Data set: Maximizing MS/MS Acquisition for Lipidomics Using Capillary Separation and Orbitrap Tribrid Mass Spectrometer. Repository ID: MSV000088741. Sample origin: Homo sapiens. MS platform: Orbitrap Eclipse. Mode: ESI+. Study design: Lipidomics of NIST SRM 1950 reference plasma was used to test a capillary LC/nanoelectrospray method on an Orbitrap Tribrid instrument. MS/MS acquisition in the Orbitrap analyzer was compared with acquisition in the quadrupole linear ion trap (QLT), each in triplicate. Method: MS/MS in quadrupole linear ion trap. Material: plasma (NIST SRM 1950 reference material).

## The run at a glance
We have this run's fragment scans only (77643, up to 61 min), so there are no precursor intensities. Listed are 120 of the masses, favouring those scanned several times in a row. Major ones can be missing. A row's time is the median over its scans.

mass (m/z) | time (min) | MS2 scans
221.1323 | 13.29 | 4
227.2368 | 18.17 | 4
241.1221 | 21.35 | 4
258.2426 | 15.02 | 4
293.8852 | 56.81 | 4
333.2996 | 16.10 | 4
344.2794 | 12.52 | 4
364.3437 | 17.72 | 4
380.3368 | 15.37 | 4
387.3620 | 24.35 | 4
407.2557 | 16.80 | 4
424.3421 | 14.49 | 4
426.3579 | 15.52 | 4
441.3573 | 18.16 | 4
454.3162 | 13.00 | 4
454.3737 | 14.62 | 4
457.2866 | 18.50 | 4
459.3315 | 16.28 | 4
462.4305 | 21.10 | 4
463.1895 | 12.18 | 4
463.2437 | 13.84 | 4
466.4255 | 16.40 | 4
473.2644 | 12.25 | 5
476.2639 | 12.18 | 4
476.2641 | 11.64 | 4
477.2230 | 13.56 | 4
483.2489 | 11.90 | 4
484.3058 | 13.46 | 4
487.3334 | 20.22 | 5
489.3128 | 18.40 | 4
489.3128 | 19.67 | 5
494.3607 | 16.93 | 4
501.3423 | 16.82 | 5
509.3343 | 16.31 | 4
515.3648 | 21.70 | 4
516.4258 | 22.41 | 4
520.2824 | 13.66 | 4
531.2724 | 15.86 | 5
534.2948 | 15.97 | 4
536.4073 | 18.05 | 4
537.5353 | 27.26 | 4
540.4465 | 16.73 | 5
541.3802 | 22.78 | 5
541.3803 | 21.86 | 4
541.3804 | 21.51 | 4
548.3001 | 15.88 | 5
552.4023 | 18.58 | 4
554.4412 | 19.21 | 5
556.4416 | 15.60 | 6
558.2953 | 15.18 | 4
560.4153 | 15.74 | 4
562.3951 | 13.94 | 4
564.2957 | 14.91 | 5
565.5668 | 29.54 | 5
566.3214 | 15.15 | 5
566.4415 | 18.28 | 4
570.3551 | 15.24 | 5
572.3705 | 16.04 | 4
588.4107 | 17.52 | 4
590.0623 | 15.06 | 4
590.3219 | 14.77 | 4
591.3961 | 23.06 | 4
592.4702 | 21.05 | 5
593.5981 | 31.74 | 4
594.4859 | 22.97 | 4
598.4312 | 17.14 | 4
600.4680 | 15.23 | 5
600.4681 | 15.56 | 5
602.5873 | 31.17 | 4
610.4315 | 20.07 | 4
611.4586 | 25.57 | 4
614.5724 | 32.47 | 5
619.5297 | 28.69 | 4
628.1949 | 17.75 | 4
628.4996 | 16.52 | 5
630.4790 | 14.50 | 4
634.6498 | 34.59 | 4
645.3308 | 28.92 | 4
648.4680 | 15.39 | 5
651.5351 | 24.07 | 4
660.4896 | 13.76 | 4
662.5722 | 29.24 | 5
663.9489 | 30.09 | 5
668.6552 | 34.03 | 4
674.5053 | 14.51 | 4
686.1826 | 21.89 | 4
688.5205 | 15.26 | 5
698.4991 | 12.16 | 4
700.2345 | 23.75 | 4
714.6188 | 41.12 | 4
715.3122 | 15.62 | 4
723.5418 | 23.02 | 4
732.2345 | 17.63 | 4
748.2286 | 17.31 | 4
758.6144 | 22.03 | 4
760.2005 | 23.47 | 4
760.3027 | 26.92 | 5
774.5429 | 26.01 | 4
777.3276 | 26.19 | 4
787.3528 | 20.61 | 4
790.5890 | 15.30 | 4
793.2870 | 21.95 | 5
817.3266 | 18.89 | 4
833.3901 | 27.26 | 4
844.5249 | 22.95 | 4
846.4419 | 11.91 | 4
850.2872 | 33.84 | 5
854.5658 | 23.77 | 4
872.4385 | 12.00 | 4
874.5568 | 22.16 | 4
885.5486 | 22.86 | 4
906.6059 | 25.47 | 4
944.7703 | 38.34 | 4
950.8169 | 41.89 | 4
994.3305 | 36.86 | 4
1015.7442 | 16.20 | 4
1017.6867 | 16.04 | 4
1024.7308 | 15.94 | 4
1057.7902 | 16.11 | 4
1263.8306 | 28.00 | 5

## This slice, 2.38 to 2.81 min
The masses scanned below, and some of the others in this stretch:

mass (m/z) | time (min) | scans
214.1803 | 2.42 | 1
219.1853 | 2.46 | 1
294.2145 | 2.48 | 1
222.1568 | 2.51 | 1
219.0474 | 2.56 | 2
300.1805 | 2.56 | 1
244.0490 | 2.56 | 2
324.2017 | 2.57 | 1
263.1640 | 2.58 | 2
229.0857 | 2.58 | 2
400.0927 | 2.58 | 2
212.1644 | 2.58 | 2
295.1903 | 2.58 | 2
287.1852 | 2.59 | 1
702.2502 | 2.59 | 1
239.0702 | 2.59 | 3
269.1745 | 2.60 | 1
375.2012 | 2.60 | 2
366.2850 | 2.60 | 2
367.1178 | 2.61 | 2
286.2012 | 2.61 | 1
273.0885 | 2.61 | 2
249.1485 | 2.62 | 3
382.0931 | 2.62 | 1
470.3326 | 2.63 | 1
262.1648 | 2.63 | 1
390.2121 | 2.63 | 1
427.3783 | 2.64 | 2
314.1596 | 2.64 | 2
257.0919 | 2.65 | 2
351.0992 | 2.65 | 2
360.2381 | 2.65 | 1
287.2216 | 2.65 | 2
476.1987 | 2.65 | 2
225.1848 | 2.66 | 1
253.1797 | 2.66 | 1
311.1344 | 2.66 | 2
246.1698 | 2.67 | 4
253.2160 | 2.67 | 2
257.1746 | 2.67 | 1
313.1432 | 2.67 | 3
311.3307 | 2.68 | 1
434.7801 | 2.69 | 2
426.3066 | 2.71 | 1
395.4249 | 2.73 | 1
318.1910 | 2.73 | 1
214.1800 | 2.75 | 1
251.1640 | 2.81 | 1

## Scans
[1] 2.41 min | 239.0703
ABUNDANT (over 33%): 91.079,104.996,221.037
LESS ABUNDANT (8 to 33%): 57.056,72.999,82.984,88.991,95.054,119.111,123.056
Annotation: Best ion formula, uncertain: C15H11O3+. This scan alone may not settle the call. Some main peaks are unassigned, so the spectrum may be mixed.

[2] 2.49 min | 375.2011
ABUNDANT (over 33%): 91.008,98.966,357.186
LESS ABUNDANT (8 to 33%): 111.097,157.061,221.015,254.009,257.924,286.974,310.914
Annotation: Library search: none. Formula: undetermined.

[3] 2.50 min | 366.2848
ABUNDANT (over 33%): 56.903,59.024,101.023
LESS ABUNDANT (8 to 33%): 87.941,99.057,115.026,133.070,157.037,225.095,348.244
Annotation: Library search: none. Formula: undetermined.

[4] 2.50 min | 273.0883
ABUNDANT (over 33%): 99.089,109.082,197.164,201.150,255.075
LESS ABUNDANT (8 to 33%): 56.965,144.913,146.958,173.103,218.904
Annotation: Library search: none. Formula: undetermined.

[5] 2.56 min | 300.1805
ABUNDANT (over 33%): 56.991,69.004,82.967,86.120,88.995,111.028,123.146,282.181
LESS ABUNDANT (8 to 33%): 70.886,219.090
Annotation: Best ion formula, uncertain: C15H26NO5+. Some main peaks are unassigned, so the spectrum may be mixed.

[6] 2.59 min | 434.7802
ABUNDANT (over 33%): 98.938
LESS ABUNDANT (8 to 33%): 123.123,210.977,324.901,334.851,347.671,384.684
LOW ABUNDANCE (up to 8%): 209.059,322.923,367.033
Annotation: Likely inorganic or metal-containing ion.

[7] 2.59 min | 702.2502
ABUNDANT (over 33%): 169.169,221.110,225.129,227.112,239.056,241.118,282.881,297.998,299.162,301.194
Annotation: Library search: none. Formula: undetermined.

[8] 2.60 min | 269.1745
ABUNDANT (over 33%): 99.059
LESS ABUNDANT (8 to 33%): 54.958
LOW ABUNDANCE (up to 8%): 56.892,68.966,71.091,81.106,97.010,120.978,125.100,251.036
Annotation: The ion is C15H25O4+. This scan alone may not settle the call. Some main peaks are unassigned, so the spectrum may be mixed.

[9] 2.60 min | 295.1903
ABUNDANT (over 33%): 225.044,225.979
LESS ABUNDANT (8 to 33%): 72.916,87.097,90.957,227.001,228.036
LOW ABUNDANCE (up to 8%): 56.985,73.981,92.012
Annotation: Likely siloxane background ion. This scan alone may not settle the call.

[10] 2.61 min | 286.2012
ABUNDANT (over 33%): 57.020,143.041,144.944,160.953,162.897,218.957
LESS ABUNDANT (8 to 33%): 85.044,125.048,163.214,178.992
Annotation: Best ion formula, uncertain: C15H28NO4+. Some main peaks are unassigned, so the spectrum may be mixed.

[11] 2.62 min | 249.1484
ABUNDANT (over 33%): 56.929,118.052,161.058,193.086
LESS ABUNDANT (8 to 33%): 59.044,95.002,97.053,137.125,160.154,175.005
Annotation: Likely formula C15H20O3 ([M+H]+, ion C15H21O3+). Some main peaks are unassigned, so the spectrum may be mixed.

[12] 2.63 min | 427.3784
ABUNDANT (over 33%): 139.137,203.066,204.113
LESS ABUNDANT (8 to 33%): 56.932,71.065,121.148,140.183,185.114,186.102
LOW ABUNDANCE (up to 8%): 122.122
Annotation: The ion is C26H51O4+. This scan alone may not settle the call. Some main peaks are unassigned, so the spectrum may be mixed.

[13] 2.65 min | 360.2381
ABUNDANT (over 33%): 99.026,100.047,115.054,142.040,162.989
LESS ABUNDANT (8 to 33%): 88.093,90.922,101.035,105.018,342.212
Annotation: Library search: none. Formula: undetermined.

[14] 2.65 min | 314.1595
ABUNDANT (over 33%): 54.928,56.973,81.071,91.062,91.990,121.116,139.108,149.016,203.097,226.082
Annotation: Best ion formula, uncertain: C15H24NO6+. Some main peaks are unassigned, so the spectrum may be mixed.

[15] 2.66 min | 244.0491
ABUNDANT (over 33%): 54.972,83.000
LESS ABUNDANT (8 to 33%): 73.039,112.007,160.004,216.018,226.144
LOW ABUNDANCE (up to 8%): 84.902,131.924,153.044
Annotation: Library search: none. Formula: undetermined. Neutral losses: C2H4 to 216.018.

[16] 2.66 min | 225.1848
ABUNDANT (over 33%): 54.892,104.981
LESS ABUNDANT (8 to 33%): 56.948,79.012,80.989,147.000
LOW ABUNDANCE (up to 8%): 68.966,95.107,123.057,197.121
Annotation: The ion is C14H25O2+. This scan alone may not settle the call.

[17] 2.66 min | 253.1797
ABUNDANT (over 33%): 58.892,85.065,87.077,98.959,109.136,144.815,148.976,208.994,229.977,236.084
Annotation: Best ion formula, uncertain: C15H25O3+. Some main peaks are unassigned, so the spectrum may be mixed.

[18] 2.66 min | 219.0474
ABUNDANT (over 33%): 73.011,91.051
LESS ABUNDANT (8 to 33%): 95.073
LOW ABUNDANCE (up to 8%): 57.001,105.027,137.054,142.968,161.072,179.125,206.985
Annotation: Best ion formula, uncertain: C12H11O2S+. This ion alone may not settle the call. Some main peaks are unassigned, so the spectrum may be mixed.

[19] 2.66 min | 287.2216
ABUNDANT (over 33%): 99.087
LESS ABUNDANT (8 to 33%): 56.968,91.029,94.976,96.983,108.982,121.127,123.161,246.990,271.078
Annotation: Best ion formula, uncertain: C16H31O4+. This scan alone may not settle the call. Some main peaks are unassigned, so the spectrum may be mixed.

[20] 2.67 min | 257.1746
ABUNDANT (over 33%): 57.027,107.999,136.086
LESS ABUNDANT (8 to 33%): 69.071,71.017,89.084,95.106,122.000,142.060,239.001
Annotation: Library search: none. Formula: undetermined.

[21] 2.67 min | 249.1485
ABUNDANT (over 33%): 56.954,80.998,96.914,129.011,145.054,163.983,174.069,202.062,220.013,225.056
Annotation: Best ion formula, uncertain: C15H21O3+. Some main peaks are unassigned, so the spectrum may be mixed.

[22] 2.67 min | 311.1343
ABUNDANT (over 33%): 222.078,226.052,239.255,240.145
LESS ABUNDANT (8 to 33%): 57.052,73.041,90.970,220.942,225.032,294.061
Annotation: Likely siloxane background ion. This scan alone may not settle the call.

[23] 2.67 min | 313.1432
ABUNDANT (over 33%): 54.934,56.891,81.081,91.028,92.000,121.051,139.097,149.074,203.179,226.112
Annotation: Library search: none. Formula: undetermined.

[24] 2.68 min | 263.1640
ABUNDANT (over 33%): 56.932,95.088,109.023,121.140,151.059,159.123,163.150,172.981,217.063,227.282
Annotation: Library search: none. Formula: undetermined.

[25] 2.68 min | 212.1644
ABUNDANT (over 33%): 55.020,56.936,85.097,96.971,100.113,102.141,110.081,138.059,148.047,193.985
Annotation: Best ion formula, uncertain: C12H22NO2+.

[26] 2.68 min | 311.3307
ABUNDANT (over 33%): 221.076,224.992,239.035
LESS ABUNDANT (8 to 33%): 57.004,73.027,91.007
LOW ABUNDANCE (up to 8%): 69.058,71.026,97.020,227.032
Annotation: Likely siloxane background ion. This scan alone may not settle the call.

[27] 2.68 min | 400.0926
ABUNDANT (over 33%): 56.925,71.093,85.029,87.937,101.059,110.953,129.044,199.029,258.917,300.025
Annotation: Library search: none. Formula: undetermined.

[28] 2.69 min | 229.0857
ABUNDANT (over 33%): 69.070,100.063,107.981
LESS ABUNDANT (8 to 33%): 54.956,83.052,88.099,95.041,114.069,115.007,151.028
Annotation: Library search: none. Formula: undetermined.

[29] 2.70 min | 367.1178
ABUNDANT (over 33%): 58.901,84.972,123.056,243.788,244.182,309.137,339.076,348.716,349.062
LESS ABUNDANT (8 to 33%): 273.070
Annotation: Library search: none. Formula: undetermined.

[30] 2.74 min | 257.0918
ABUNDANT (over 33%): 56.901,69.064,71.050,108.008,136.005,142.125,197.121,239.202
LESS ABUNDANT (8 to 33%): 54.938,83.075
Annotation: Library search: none. Formula: undetermined.

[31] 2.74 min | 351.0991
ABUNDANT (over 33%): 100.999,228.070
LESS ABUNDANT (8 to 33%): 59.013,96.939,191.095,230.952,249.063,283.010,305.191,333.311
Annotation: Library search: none. Formula: undetermined.

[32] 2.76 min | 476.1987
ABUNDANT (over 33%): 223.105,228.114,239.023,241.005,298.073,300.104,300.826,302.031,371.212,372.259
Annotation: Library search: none. Formula: undetermined.

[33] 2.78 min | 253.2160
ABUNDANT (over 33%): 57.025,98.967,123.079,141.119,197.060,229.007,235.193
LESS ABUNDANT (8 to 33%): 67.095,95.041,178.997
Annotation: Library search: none. Formula: undetermined.

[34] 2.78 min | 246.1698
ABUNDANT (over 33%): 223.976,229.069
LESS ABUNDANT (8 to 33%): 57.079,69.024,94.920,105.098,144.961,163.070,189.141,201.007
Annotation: Best ion formula, uncertain: C12H24NO4+. Some main peaks are unassigned, so the spectrum may be mixed.

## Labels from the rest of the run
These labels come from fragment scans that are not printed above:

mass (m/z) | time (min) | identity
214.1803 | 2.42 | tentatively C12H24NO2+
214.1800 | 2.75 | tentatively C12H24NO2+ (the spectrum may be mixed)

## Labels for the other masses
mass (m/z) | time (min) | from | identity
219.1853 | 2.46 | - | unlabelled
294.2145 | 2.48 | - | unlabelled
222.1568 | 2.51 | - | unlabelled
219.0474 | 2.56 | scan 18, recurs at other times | tentatively C12H11O2S+ (the spectrum may be mixed) (perhaps background, or a peak's tail)
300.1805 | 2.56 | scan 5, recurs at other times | tentatively C15H26NO5+ (the spectrum may be mixed) (perhaps background, or a peak's tail)
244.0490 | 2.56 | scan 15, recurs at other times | unlabelled (perhaps background, or a peak's tail)
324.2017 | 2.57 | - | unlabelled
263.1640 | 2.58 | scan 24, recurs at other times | unlabelled (perhaps background, or a peak's tail)
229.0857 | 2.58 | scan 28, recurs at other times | unlabelled (perhaps background, or a peak's tail)
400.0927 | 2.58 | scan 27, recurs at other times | unlabelled (perhaps background, or a peak's tail)
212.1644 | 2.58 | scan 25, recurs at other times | tentatively C12H22NO2+ (perhaps background, or a peak's tail)
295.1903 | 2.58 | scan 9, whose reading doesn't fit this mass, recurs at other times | unlabelled (perhaps background, or a peak's tail)
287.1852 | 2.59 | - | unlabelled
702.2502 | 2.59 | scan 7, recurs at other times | unlabelled (perhaps background, or a peak's tail)
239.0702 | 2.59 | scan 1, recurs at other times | tentatively C15H11O3+ (the spectrum may be mixed) (perhaps background, or a peak's tail)
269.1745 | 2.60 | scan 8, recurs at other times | probably C15H25O4+ (the spectrum may be mixed) (perhaps background, or a peak's tail)
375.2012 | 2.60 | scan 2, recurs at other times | unlabelled (perhaps background, or a peak's tail)
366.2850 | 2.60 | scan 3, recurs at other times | unlabelled (perhaps background, or a peak's tail)
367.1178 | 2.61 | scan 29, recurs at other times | unlabelled (perhaps background, or a peak's tail)
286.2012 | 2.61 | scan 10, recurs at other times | tentatively C15H28NO4+ (the spectrum may be mixed) (perhaps background, or a peak's tail)
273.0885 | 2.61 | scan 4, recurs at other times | unlabelled (perhaps background, or a peak's tail)
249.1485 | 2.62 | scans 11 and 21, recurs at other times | probably C15H20O3 [M+H]+ (the spectrum may be mixed) (perhaps background, or a peak's tail)
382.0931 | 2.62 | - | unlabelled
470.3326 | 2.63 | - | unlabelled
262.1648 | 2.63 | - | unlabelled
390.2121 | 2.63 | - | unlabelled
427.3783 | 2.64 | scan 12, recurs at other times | probably C26H51O4+ (the spectrum may be mixed) (perhaps background, or a peak's tail)
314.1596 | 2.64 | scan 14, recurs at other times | tentatively C15H24NO6+ (the spectrum may be mixed) (perhaps background, or a peak's tail)
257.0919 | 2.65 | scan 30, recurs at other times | unlabelled (perhaps background, or a peak's tail)
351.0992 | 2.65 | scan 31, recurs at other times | unlabelled (perhaps background, or a peak's tail)
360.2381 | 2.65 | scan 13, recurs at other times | unlabelled (perhaps background, or a peak's tail)
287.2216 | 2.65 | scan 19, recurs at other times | tentatively C16H31O4+ (the spectrum may be mixed) (perhaps background, or a peak's tail)
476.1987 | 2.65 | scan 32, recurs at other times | unlabelled (perhaps background, or a peak's tail)
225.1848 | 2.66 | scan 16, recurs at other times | probably C14H25O2+ (perhaps background, or a peak's tail)
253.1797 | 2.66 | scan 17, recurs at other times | tentatively C15H25O3+ (the spectrum may be mixed) (perhaps background, or a peak's tail)
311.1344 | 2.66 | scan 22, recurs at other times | probably a siloxane background ion (perhaps background, or a peak's tail)
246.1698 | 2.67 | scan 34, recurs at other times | tentatively C12H24NO4+ (the spectrum may be mixed) (perhaps background, or a peak's tail)
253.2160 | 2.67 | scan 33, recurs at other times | unlabelled (perhaps background, or a peak's tail)
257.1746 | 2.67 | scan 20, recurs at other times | unlabelled (perhaps background, or a peak's tail)
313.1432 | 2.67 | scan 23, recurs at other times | unlabelled (perhaps background, or a peak's tail)
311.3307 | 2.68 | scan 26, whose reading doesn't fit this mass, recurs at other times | unlabelled (perhaps background, or a peak's tail)
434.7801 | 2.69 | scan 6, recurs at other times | probably an inorganic or metal-containing ion (perhaps background, or a peak's tail)
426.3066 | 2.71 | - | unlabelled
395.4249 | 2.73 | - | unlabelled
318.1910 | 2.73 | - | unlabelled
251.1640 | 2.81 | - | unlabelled